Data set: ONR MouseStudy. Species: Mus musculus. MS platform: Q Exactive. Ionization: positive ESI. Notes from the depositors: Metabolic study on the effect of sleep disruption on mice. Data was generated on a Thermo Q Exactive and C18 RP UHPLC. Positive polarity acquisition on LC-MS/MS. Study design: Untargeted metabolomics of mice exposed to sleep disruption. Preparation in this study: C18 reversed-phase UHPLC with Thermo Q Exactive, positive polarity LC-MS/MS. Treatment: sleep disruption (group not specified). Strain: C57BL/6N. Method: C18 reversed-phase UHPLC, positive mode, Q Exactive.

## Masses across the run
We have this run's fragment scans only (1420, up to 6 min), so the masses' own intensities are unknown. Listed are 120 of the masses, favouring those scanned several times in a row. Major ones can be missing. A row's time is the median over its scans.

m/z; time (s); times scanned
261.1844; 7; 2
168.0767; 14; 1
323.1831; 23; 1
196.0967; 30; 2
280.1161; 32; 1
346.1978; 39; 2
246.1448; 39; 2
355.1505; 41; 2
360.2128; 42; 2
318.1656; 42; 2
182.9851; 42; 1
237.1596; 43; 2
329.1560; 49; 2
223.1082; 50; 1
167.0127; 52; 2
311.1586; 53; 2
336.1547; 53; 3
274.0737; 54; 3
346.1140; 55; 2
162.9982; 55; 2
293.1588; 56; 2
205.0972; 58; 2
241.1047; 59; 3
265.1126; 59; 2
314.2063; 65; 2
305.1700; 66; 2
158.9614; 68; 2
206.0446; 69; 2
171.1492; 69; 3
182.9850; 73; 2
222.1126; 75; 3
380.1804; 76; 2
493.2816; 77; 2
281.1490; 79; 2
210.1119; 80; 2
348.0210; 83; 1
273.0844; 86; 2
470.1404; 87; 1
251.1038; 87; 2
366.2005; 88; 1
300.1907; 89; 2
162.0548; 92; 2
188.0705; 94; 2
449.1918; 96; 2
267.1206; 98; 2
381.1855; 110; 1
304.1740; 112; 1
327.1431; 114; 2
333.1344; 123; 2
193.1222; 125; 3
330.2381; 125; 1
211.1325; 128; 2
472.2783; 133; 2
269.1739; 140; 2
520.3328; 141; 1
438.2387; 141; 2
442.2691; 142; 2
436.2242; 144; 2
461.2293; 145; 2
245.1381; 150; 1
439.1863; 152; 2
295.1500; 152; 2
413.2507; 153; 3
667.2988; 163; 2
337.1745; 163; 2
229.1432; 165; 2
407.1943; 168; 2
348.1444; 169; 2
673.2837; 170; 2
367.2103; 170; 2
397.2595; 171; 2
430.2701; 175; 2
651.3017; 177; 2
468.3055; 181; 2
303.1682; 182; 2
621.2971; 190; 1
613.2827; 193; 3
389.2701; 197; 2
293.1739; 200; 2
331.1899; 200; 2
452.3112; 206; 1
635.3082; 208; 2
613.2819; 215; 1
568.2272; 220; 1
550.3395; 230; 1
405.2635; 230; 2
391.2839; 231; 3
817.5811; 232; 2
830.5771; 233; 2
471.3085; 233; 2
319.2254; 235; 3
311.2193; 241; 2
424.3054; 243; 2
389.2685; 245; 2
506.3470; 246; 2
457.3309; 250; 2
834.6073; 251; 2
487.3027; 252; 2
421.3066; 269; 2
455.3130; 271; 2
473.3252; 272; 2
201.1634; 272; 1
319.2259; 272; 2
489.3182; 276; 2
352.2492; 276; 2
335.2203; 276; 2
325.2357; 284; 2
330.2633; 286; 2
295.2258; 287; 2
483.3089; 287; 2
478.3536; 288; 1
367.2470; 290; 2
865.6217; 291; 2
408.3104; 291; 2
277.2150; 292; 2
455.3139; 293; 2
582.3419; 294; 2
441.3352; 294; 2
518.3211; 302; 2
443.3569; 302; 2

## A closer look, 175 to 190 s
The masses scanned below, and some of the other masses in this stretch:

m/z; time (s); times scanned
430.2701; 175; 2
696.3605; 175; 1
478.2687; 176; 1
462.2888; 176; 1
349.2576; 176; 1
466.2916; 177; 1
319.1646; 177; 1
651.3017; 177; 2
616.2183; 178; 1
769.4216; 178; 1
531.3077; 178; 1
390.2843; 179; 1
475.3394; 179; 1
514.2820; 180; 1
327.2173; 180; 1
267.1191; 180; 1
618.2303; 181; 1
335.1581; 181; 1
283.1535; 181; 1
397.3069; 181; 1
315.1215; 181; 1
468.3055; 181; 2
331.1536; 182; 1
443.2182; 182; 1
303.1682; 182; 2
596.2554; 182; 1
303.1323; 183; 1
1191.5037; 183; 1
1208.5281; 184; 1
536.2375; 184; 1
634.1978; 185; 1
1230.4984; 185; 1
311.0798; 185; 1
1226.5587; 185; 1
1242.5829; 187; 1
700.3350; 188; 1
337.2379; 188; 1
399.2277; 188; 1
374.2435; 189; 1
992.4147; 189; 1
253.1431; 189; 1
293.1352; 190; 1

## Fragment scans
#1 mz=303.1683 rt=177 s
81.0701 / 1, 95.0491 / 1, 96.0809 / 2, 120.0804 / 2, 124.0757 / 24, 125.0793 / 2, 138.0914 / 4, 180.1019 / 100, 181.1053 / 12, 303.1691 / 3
Best ion formula, uncertain: C17H23N2O3+. Possibly formed in the source. Confidence 0.53.
Peaks:
  m/z 124.0757 C7H10NO+ (loss of C10H13NO2)
  m/z 180.1019 C10H14NO2+ (loss of C7H9NO)
  m/z 303.1691 C17H23N2O3+ precursor

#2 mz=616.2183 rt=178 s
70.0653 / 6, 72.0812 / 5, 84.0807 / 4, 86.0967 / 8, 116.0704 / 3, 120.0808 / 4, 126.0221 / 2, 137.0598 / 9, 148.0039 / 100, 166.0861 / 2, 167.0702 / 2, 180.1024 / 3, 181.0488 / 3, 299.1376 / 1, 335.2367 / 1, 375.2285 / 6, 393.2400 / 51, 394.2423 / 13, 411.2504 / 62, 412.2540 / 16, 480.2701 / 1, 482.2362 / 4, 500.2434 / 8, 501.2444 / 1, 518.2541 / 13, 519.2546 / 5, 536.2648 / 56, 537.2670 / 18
Ion C26H43NNaO10S2+, likely [M+Na]+ of C26H43NO10S2; structure open. Confidence 0.98. Likely class: Steroids and steroid derivatives.
Peaks:
  m/z 70.0653 C4H8N+
  m/z 72.0812 C4H10N+
  m/z 86.0967 C5H12N+
  m/z 137.0598 C8H9O2+
  m/z 411.2504 C24H36NaO4+
  m/z 518.2541 C26H41NNaO6S+ (loss of H2O4S)
  m/z 536.2648 C26H43NNaO7S+ (loss of SO3)
Chance of each structure for C26H43NO10S2 [M+Na]+:
  0.07 CC(CCC(=O)NCCS(=O)(=O)O)C1CCC2C3C(=O)CC4CC(OS(=O)(=O)O)CCC4(C)C3CC(O)C12C (in silico)
  0.04 CC(CCC(=O)NCCS(=O)(=O)O)C1CCC2C3C(OS(=O)(=O)O)CC4CC(=O)CCC4(C)C3CC(O)C12C (in silico)
  0.89 not listed

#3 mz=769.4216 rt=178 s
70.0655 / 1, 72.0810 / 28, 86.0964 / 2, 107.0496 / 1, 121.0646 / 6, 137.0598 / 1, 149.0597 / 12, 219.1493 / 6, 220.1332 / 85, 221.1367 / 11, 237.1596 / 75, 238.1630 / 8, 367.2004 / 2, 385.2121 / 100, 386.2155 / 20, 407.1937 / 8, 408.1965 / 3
Best ion formula, uncertain: C44H57N4O8+. Confidence 0.80.
Peaks:
  m/z 72.0810 C4H10N+
  m/z 121.0646 C8H9O+
  m/z 149.0597 C9H9O2+
  m/z 219.1493 C13H19N2O+
  m/z 220.1332 C13H18NO2+
  m/z 237.1596 C13H21N2O2+
  m/z 385.2121 C22H29N2O4+

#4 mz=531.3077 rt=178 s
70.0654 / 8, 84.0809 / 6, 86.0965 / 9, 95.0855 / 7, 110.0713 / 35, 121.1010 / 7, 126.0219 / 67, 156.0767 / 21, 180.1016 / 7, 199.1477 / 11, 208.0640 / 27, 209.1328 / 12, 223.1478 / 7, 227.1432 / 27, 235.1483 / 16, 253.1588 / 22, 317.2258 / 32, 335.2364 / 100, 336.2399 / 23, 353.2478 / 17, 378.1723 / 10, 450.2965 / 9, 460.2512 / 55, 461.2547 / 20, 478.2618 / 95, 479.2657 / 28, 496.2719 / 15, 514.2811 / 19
Ion C26H47N2O7S+, likely [M+NH4]+ of C26H43NO7S; structure open. Confidence 0.94. Likely class: Steroids and steroid derivatives.
Peaks:
  m/z 70.0654 C4H8N+
  m/z 84.0809 C5H10N+
  m/z 86.0965 C5H12N+
  m/z 95.0855 C7H11+
  m/z 126.0219 C2H8NO3S+
  m/z 180.1016 C10H14NO2+
  m/z 199.1477 C15H19+
  m/z 208.0640 C7H14NO4S+
  m/z 227.1432 C16H19O+
  m/z 460.2512 C26H38NO4S+
  m/z 478.2618 C26H40NO5S+ (loss of 2 H2O + NH3)
  m/z 496.2719 C26H42NO6S+ (loss of H2O + NH3)
  m/z 514.2811 C26H44NO7S+ (loss of NH3)
Chance of each structure for C26H43NO7S [M+NH4]+:
  0.44 7-oxo-taurodeoxycholate, CC(CCC(=O)NCCS(=O)(=O)O)C1CCC2C3C(=O)CC4CC(O)CCC4(C)C3CC(O)C12C
  0.56 not listed

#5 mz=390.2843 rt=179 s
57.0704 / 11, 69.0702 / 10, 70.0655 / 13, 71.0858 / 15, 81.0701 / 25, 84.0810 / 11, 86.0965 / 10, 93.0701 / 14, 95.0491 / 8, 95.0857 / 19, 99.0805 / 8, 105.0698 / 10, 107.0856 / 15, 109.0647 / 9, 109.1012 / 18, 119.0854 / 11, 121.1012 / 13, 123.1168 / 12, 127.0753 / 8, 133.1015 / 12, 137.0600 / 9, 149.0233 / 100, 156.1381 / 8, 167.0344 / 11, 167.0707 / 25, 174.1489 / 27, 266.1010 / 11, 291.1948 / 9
Best ion formula, uncertain: C20H40NO6+. Confidence 0.78.
Peaks:
  m/z 57.0704 C4H9+
  m/z 69.0702 C5H9+
  m/z 71.0858 C5H11+
  m/z 81.0701 C6H9+
  m/z 93.0701 C7H9+
  m/z 95.0491 C6H7O+
  m/z 95.0857 C7H11+
  m/z 99.0805 C6H11O+
  m/z 105.0698 C8H9+
  m/z 107.0856 C8H11+
  m/z 109.0647 C7H9O+
  m/z 109.1012 C8H13+
  m/z 119.0854 C9H11+
  m/z 123.1168 C9H15+
  m/z 127.0753 C7H11O2+
  m/z 133.1015 C10H13+
  m/z 137.0600 C8H9O2+
  m/z 149.0233 C8H5O3+
  m/z 156.1381 C9H18NO+
  m/z 167.0344 C8H7O4+
  m/z 167.0707 C9H11O3+
  m/z 174.1489 C9H20NO2+
  m/z 291.1948 C18H27O3+

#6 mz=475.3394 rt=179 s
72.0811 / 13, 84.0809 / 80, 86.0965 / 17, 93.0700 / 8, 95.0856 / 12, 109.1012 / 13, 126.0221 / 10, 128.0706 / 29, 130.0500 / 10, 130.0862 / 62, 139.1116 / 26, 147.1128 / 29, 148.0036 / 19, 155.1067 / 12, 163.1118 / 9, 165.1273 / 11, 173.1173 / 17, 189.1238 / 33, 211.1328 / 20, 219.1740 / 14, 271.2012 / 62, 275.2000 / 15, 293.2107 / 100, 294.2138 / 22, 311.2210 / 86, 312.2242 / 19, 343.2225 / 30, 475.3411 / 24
Best ion formula, uncertain: C24H47N2O7+. Confidence 0.59.
Peaks:
  m/z 72.0811 C4H10N+
  m/z 84.0809 C5H10N+
  m/z 86.0965 C5H12N+
  m/z 93.0700 C7H9+
  m/z 95.0856 C7H11+
  m/z 109.1012 C8H13+
  m/z 128.0706 C6H10NO2+
  m/z 130.0500 C5H8NO3+
  m/z 130.0862 C6H12NO2+
  m/z 139.1116 C9H15O+
  m/z 147.1128 C6H15N2O2+
  m/z 155.1067 C9H15O2+
  m/z 163.1118 C11H15O+
  m/z 165.1273 C11H17O+
  m/z 173.1173 C9H17O3+
  m/z 189.1238 C8H17N2O3+
  m/z 211.1328 C12H19O3+
  m/z 219.1740 C15H23O+
  m/z 271.2012 C14H27N2O3+
  m/z 311.2210 C18H31O4+ (loss of C6H16N2O3)
  m/z 343.2225 C17H31N2O5+ (loss of C7H16O2)
  m/z 475.3411 C24H47N2O7+ precursor

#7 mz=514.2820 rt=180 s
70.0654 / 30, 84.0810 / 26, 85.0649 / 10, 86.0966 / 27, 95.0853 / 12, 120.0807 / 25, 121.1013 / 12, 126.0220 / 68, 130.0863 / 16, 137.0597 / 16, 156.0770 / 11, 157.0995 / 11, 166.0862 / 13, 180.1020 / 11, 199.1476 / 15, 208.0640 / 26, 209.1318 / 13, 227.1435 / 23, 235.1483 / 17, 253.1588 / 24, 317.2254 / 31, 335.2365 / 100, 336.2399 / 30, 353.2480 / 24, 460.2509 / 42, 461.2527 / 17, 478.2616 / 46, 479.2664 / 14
Elutes with scan 4, and the two masses fit one molecule, C26H43NO7S, as [M+NH4]+ there and [M+H]+ here. So this ion is probably C26H44NO7S+.
Peaks:
  m/z 70.0654 C4H8N+
  m/z 84.0810 C5H10N+
  m/z 85.0649 C5H9O+
  m/z 86.0966 C5H12N+
  m/z 95.0853 C7H11+
  m/z 120.0807 C8H10N+
  m/z 126.0220 C2H8NO3S+
  m/z 130.0863 C6H12NO2+
  m/z 137.0597 C8H9O2+
  m/z 166.0862 C9H12NO2+
  m/z 180.1020 C10H14NO2+
  m/z 199.1476 C15H19+
  m/z 208.0640 C7H14NO4S+
  m/z 209.1318 C16H17+
  m/z 227.1435 C16H19O+
  m/z 235.1483 C18H19+
  m/z 253.1588 C18H21O+
  m/z 317.2254 C24H29+
  m/z 335.2365 C24H31O+
  m/z 353.2480 C24H33O2+
  m/z 460.2509 C26H38NO4S+ (loss of 3 H2O)
  m/z 478.2616 C26H40NO5S+ (loss of 2 H2O)

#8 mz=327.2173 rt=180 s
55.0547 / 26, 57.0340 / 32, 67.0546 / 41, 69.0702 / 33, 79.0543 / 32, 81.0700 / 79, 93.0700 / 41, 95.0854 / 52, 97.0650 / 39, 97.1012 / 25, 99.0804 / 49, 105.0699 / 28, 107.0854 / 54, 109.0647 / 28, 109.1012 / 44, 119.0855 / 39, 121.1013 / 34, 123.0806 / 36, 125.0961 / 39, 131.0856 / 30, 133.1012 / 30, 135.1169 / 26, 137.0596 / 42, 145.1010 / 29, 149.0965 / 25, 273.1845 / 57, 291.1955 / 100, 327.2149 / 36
Losses from the precursor: 2 H2O to 291.1955. Low-mass fragments fit 149.0965 C10H13O+, 135.1169 C10H15+, 133.1012 C10H13+, 119.0855 C9H11+, 109.1012 C8H13+, 107.0854 C8H11+, 105.0699 C8H9+, 97.1012 C7H13+, 97.0650 C6H9O+, 95.0854 C7H11+, 93.0700 C7H9+, 81.0700 C6H9+, 79.0543 C6H7+, 69.0702 C5H9+, 67.0546 C5H7+, 57.0340 C3H5O+, 55.0547 C4H7+.

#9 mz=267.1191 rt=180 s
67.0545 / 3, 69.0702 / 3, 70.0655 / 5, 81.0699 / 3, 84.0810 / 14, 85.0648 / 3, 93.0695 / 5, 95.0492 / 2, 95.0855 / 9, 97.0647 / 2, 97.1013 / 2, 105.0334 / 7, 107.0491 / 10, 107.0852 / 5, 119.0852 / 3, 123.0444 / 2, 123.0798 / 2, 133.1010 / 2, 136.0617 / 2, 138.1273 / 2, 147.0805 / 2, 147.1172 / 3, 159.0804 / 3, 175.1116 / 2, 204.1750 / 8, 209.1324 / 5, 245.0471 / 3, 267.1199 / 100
Low-mass fragments fit 107.0852 C8H11+, 97.1013 C7H13+, 95.0855 C7H11+, 93.0695 C7H9+, 81.0699 C6H9+, 70.0655 C4H8N+, 69.0702 C5H9+, 67.0545 C5H7+.

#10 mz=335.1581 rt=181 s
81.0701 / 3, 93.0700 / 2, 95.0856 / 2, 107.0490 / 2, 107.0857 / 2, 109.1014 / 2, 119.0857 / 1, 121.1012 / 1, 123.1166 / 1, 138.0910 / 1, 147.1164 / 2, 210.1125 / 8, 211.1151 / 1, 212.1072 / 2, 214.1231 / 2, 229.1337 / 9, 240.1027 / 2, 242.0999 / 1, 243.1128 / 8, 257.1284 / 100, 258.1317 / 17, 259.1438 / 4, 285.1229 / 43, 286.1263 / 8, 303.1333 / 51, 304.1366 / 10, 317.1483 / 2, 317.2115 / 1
Ion C17H23N2O5+, likely [M+H]+ of C17H22N2O5; structure open. Confidence 0.99.
Peaks:
  m/z 210.1125 C11H16NO3+ (loss of C6H7NO2)
  m/z 229.1337 C14H17N2O+ (loss of C3H6O4)
  m/z 243.1128 C14H15N2O2+ (loss of C3H8O3)
  m/z 257.1284 C15H17N2O2+ (loss of C2H6O3)
  m/z 259.1438 C15H19N2O2+ (loss of C2H4O3)
  m/z 285.1229 C16H17N2O3+
  m/z 303.1333 C16H19N2O4+ (loss of CH4O)

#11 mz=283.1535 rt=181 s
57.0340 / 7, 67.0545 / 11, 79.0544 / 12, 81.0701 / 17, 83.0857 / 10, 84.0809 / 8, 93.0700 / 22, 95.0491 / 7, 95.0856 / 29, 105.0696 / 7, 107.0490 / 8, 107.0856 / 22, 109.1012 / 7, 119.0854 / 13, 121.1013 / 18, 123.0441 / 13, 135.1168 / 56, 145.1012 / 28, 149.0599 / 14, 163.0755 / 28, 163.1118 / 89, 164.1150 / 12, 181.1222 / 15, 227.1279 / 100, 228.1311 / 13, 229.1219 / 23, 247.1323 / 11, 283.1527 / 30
Ion C15H23O5+, likely [M+H]+ of C15H22O5; structure open. Confidence 0.79.
Peaks:
  m/z 57.0340 C3H5O+
  m/z 67.0545 C5H7+
  m/z 79.0544 C6H7+
  m/z 81.0701 C6H9+
  m/z 83.0857 C6H11+
  m/z 93.0700 C7H9+ (loss of C8H14O5)
  m/z 95.0491 C6H7O+ (loss of C9H16O4)
  m/z 95.0856 C7H11+ (loss of C8H12O5)
  m/z 105.0696 C8H9+ (loss of C7H14O5)
  m/z 107.0490 C7H7O+ (loss of C8H16O4)
  m/z 107.0856 C8H11+ (loss of C7H12O5)
  m/z 109.1012 C8H13+ (loss of C7H10O5)
  m/z 119.0854 C9H11+ (loss of C6H12O5)
  m/z 123.0441 C7H7O2+ (loss of C8H16O3)
  m/z 135.1168 C10H15+ (loss of C5H8O5)
  m/z 145.1012 C11H13+ (loss of C4H10O5)
  m/z 149.0599 C9H9O2+ (loss of C6H14O3)
  m/z 163.0755 C10H11O2+ (loss of C5H12O3)
  m/z 163.1118 C11H15O+ (loss of C4H8O4)
  m/z 181.1222 C11H17O2+ (loss of C4H6O3)
  m/z 227.1279 C12H19O4+ (loss of C3H4O)
  m/z 229.1219 C15H17O2+ (loss of 3 H2O)
  m/z 247.1323 C15H19O3+ (loss of 2 H2O)
  m/z 283.1527 C15H23O5+ precursor

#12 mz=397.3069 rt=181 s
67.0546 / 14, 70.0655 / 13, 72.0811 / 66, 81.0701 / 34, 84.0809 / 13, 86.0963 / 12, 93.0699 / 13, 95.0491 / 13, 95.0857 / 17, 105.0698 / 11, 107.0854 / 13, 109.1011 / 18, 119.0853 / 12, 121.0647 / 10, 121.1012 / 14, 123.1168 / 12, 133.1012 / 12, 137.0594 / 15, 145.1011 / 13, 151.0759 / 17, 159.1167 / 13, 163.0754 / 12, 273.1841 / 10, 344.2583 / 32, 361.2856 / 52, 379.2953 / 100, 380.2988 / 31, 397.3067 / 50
Ion C22H41N2O4+, likely [M+H]+ of C22H40N2O4; structure open. Confidence 0.95.
Peaks:
  m/z 67.0546 C5H7+
  m/z 70.0655 C4H8N+
  m/z 72.0811 C4H10N+
  m/z 81.0701 C6H9+
  m/z 84.0809 C5H10N+
  m/z 86.0963 C5H12N+
  m/z 93.0699 C7H9+
  m/z 95.0491 C6H7O+
  m/z 95.0857 C7H11+
  m/z 105.0698 C8H9+
  m/z 107.0854 C8H11+
  m/z 109.1011 C8H13+
  m/z 119.0853 C9H11+
  m/z 121.0647 C8H9O+
  m/z 123.1168 C9H15+
  m/z 133.1012 C10H13+
  m/z 137.0594 C8H9O2+
  m/z 145.1011 C11H13+
  m/z 151.0759 C9H11O2+
  m/z 159.1167 C12H15+
  m/z 163.0754 C10H11O2+
  m/z 344.2583 C22H34NO2+ (loss of 2 H2O + NH3)
  m/z 361.2856 C22H37N2O2+ (loss of 2 H2O)
  m/z 379.2953 C22H39N2O3+ (loss of H2O)
  m/z 397.3067 C22H41N2O4+ precursor

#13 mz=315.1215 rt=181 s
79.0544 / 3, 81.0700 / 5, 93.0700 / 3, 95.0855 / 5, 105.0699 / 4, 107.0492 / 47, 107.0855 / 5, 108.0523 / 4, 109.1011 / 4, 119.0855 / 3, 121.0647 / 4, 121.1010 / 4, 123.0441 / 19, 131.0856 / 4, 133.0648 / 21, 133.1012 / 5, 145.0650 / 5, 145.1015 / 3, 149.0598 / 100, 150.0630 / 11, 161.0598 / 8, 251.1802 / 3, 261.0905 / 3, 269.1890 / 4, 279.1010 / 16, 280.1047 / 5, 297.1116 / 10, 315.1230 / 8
Composition C18H19O5+; not identified further. Confidence 1.00. Likely class: Furanoid lignans.
Peaks:
  m/z 81.0700 C6H9+
  m/z 95.0855 C7H11+
  m/z 105.0699 C8H9+
  m/z 107.0492 C7H7O+
  m/z 107.0855 C8H11+
  m/z 109.1011 C8H13+
  m/z 121.0647 C8H9O+ (loss of C10H10O4)
  m/z 123.0441 C7H7O2+ (loss of C11H12O3)
  m/z 133.0648 C9H9O+ (loss of C9H10O4)
  m/z 133.1012 C10H13+ (loss of C8H6O5)
  m/z 145.0650 C10H9O+ (loss of C8H10O4)
  m/z 149.0598 C9H9O2+ (loss of C9H10O3)
  m/z 161.0598 C10H9O2+ (loss of C8H10O3)
  m/z 279.1010 C18H15O3+ (loss of 2 H2O)
  m/z 297.1116 C18H17O4+ (loss of H2O)
  m/z 315.1230 C18H19O5+ precursor

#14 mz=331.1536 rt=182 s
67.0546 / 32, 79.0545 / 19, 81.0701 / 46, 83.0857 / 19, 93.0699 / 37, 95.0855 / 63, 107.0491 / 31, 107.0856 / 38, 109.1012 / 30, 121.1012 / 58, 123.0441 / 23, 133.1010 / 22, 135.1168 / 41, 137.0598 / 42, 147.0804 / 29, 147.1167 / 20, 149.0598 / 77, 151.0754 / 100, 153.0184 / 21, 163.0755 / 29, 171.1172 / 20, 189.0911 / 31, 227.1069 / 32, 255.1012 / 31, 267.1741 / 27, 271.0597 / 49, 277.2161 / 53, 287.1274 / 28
Best ion formula, uncertain: C19H23O5+. Confidence 0.84.
Peaks:
  m/z 67.0546 C5H7+
  m/z 79.0545 C6H7+
  m/z 81.0701 C6H9+
  m/z 83.0857 C6H11+
  m/z 93.0699 C7H9+
  m/z 95.0855 C7H11+
  m/z 107.0491 C7H7O+
  m/z 107.0856 C8H11+
  m/z 109.1012 C8H13+
  m/z 123.0441 C7H7O2+
  m/z 133.1010 C10H13+ (loss of C9H10O5)
  m/z 135.1168 C10H15+ (loss of C9H8O5)
  m/z 137.0598 C8H9O2+ (loss of C11H14O3)
  m/z 147.0804 C10H11O+ (loss of C9H12O4)
  m/z 147.1167 C11H15+ (loss of C8H8O5)
  m/z 149.0598 C9H9O2+ (loss of C10H14O3)
  m/z 151.0754 C9H11O2+ (loss of C10H12O3)
  m/z 153.0184 C7H5O4+ (loss of C12H18O)
  m/z 163.0755 C10H11O2+ (loss of C9H12O3)
  m/z 171.1172 C13H15+ (loss of C6H8O5)
  m/z 189.0911 C12H13O2+ (loss of C7H10O3)
  m/z 227.1069 C15H15O2+ (loss of C4H8O3)
  m/z 255.1012 C16H15O3+ (loss of C3H8O2)
  m/z 287.1274 C17H19O4+ (loss of C2H4O)

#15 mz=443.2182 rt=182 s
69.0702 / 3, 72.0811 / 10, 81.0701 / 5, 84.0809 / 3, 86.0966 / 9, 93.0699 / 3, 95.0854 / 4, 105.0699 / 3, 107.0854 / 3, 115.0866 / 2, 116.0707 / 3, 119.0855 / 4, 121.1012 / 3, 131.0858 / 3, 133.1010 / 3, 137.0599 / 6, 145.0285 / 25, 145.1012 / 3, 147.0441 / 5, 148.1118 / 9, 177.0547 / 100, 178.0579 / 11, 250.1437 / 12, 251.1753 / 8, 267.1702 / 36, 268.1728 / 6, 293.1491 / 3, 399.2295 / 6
Composition C24H31N2O6+; not identified further. Confidence 0.98. Likely class: Cinnamic acids and derivatives.
Peaks:
  m/z 72.0811 C4H10N+
  m/z 81.0701 C6H9+
  m/z 86.0966 C5H12N+
  m/z 95.0854 C7H11+
  m/z 137.0599 C8H9O2+
  m/z 145.0285 C9H5O2+
  m/z 147.0441 C9H7O2+
  m/z 148.1118 C10H14N+
  m/z 177.0547 C10H9O3+
  m/z 250.1437 C14H20NO3+ (loss of C10H11NO3)
  m/z 251.1753 C14H23N2O2+ (loss of C10H8O4)
  m/z 267.1702 C14H23N2O3+ (loss of C10H8O3)
  m/z 399.2295 C23H31N2O4+ (loss of CO2)

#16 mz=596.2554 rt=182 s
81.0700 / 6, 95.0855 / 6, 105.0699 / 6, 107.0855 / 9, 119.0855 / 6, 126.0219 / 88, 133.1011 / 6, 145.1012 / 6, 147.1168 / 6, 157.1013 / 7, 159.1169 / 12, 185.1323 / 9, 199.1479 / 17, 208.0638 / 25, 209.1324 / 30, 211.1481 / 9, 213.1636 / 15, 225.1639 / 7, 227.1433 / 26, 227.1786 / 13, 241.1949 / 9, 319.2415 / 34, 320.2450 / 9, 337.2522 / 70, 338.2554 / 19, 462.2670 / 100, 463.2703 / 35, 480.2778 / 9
Tentatively 3-Sulfocholyltaurine, CC(CCC(=O)NCCS(=O)(=O)O)C1CCC2C3C(O)CC4CC(OS(=O)(=O)O)CCC4(C)C3CC(O)C12C or a related isomer (C26H45NO10S2, [M+H]+). Confidence 0.52. Likely class: Steroids and steroid derivatives.
Peaks:
  m/z 81.0700 C6H9+
  m/z 95.0855 C7H11+
  m/z 105.0699 C8H9+
  m/z 107.0855 C8H11+
  m/z 119.0855 C9H11+
  m/z 126.0219 C2H8NO3S+
  m/z 133.1011 C10H13+
  m/z 145.1012 C11H13+
  m/z 147.1168 C11H15+
  m/z 157.1013 C12H13+
  m/z 159.1169 C12H15+
  m/z 185.1323 C14H17+
  m/z 199.1479 C15H19+
  m/z 208.0638 C7H14NO4S+
  m/z 209.1324 C16H17+
  m/z 211.1481 C16H19+
  m/z 213.1636 C16H21+
  m/z 225.1639 C17H21+
  m/z 227.1433 C16H19O+
  m/z 227.1786 C17H23+
  m/z 241.1949 C18H25+
  m/z 319.2415 C24H31+
  m/z 337.2522 C24H33O+
  m/z 462.2670 C22H40NO9+ (loss of C4H6OS2)
  m/z 480.2778 C22H42NO10+ (loss of C4H4S2)
Chance of each structure for C26H45NO10S2 [M+H]+:
  0.40 3-Sulfocholyltaurine, CC(CCC(=O)NCCS(=O)(=O)O)C1CCC2C3C(O)CC4CC(OS(=O)(=O)O)CCC4(C)C3CC(O)C12C
  0.13 CC(CCC(=O)NCCS(=O)(=O)O)C1CCC2C3C(OS(=O)(=O)O)CC4CC(O)CCC4(C)C3CC(O)C12C
  0.06 CC(CCC(=O)NCCS(=O)(=O)O)C1CCC2C3C(OS(=O)(=O)O)C(O)C4CC(O)CCC4(C)C3CCC12C
  0.41 not listed

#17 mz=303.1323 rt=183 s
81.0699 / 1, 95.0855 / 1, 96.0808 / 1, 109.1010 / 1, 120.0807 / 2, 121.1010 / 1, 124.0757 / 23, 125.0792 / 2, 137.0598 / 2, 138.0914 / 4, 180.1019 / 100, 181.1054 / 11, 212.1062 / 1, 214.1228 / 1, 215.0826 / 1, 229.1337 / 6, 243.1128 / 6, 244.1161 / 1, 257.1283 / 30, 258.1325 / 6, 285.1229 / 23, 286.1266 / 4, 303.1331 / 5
Ion C16H19N2O4+, likely [M+H]+ of C16H18N2O4; structure open. Confidence 0.91.
Peaks:
  m/z 124.0757 C7H10NO+ (loss of C9H9NO3)
  m/z 138.0914 C8H12NO+ (loss of C8H7NO3)
  m/z 180.1019 C10H14NO2+ (loss of C6H5NO2)
  m/z 229.1337 C14H17N2O+ (loss of C2H2O3)
  m/z 243.1128 C14H15N2O2+ (loss of C2H4O2)
  m/z 257.1283 C15H17N2O2+ (loss of CH2O2)
  m/z 285.1229 C16H17N2O3+ (loss of H2O)
  m/z 303.1331 C16H19N2O4+ precursor
Chance of each structure for C16H18N2O4 [M+H]+:
  0.17 C=CC1=C(C)C(=CC2=C(C)C(CCC(=O)O)C(=O)N2)NC1=O
  0.83 not listed

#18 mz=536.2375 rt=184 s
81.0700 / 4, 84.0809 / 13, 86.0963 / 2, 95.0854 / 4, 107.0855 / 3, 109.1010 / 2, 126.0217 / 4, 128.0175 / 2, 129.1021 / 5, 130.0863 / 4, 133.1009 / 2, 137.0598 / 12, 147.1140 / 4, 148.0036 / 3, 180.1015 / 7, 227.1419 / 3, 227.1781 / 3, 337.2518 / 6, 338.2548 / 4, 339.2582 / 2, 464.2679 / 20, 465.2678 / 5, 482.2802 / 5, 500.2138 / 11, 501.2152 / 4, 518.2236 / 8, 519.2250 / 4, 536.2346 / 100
Low-mass fragments fit 133.1009 C10H13+, 109.1010 C8H13+, 107.0855 C8H11+, 95.0854 C7H11+, 86.0963 C5H12N+, 84.0809 C5H10N+, 81.0700 C6H9+.

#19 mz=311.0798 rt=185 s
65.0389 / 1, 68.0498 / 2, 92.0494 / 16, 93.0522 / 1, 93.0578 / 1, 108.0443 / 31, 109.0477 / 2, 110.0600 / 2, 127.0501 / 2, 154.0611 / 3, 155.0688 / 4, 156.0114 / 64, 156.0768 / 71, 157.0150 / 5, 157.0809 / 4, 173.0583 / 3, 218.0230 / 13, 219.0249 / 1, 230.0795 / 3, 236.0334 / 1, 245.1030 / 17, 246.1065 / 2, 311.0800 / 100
[M+H]+, C12H14N4O4S, COc1cc(NS(=O)(=O)c2ccc(N)cc2)nc(OC)n1, Sulfadimethoxine [level 2] Ambiguous: Sulfadoxine (COc1ncnc(NS(=O)(=O)c2ccc(N)cc2)c1OC) fits too. Belongs to Benzenoids / Benzene and substituted derivatives.
Peaks:
  m/z 65.0389 C5H5+
  m/z 92.0494 C6H6N+
  m/z 108.0443 C6H6NO+
  m/z 110.0600 C6H8NO+
  m/z 127.0501 C5H7N2O2+ (loss of C7H8N2O2S)
  m/z 154.0611 C6H8N3O2+ (loss of C6H7NO2S)
  m/z 156.0114 C6H6NO2S+ (loss of C6H9N3O2)
  m/z 156.0768 C6H10N3O2+ (loss of C6H5NO2S)
  m/z 218.0230 C6H8N3O4S+ (loss of C6H7N)
  m/z 245.1030 C12H13N4O2+ (loss of H2O2S)
  m/z 311.0800 C12H15N4O4S+ precursor

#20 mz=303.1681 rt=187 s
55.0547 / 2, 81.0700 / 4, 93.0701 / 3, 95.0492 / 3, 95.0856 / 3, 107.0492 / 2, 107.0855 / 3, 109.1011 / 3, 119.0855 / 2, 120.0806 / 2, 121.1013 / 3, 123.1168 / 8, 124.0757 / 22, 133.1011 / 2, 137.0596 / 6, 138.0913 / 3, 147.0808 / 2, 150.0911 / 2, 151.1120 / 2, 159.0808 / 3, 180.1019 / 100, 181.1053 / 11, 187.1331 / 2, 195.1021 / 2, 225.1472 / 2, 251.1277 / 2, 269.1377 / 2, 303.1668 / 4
Best ion formula, uncertain: C17H23N2O3+. Confidence 0.59.
Peaks:
  m/z 81.0700 C6H9+
  m/z 123.1168 C9H15+ (loss of C8H8N2O3)
  m/z 124.0757 C7H10NO+ (loss of C10H13NO2)
  m/z 137.0596 C8H9O2+ (loss of C9H14N2O)
  m/z 180.1019 C10H14NO2+ (loss of C7H9NO)
  m/z 303.1668 C17H23N2O3+ precursor

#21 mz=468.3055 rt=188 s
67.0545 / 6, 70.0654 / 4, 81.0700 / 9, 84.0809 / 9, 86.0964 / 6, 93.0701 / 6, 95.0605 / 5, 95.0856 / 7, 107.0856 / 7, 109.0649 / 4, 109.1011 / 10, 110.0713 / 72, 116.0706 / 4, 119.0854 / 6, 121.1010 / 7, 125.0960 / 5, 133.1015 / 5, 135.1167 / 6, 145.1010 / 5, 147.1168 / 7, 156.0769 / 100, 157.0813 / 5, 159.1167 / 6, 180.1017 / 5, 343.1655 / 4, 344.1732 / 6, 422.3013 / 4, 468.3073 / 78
Ion C24H42N3O6+, likely [M+H]+ of C24H41N3O6; structure open. Confidence 0.90.
Peaks:
  m/z 67.0545 C5H7+
  m/z 70.0654 C4H8N+
  m/z 81.0700 C6H9+
  m/z 84.0809 C5H10N+
  m/z 86.0964 C5H12N+
  m/z 93.0701 C7H9+
  m/z 95.0605 C5H7N2+
  m/z 95.0856 C7H11+
  m/z 107.0856 C8H11+
  m/z 109.1011 C8H13+
  m/z 110.0713 C5H8N3+
  m/z 119.0854 C9H11+
  m/z 125.0960 C8H13O+
  m/z 133.1015 C10H13+
  m/z 135.1167 C10H15+
  m/z 145.1010 C11H13+
  m/z 147.1168 C11H15+
  m/z 156.0769 C6H10N3O2+
  m/z 159.1167 C12H15+
  m/z 180.1017 C10H14NO2+
  m/z 422.3013 C23H40N3O4+ (loss of CH2O2)
  m/z 468.3073 C24H42N3O6+ precursor

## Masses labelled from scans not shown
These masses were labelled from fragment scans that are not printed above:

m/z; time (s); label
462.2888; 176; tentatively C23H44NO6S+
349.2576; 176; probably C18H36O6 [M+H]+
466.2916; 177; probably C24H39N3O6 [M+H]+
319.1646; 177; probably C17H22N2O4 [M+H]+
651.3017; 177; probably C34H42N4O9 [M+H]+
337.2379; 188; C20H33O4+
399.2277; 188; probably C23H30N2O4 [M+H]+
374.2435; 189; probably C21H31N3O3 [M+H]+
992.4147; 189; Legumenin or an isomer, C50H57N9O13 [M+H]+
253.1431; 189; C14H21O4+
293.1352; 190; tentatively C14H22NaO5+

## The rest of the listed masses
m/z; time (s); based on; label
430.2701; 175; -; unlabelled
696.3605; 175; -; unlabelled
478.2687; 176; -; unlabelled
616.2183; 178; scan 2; probably C26H43NO10S2 [M+Na]+
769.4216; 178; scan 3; tentatively C44H57N4O8+
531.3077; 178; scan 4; probably C26H43NO7S [M+NH4]+
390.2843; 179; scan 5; tentatively C20H40NO6+
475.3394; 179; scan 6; tentatively C24H47N2O7+
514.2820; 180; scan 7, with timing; probably [M+H]+ of the molecule that gives 531.3077 (C26H43NO7S)
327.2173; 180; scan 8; unlabelled
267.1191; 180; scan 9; unlabelled
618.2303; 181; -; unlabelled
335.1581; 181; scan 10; probably C17H22N2O5 [M+H]+
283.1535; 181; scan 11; probably C15H22O5 [M+H]+
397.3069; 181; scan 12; probably C22H40N2O4 [M+H]+
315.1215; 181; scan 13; C18H19O5+
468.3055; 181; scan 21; probably C24H41N3O6 [M+H]+
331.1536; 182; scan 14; tentatively C19H23O5+
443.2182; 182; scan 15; C24H31N2O6+
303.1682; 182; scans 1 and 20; tentatively C17H23N2O3+
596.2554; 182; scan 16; tentatively 3-Sulfocholyltaurine or an isomer, C26H45NO10S2 [M+H]+
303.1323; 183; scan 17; probably C16H18N2O4 [M+H]+
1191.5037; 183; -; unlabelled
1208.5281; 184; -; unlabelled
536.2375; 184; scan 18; unlabelled
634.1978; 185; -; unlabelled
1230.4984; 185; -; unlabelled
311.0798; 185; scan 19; putatively Sulfadimethoxine or an isomer, C12H14N4O4S [M+H]+, often an added standard
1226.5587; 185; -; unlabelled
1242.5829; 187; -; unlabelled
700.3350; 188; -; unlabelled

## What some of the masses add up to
- At 178 s, 2 masses probably come from one molecule, C26H43NO7S: 531.3077 [M+NH4]+ and 514.2820 [M+H]+.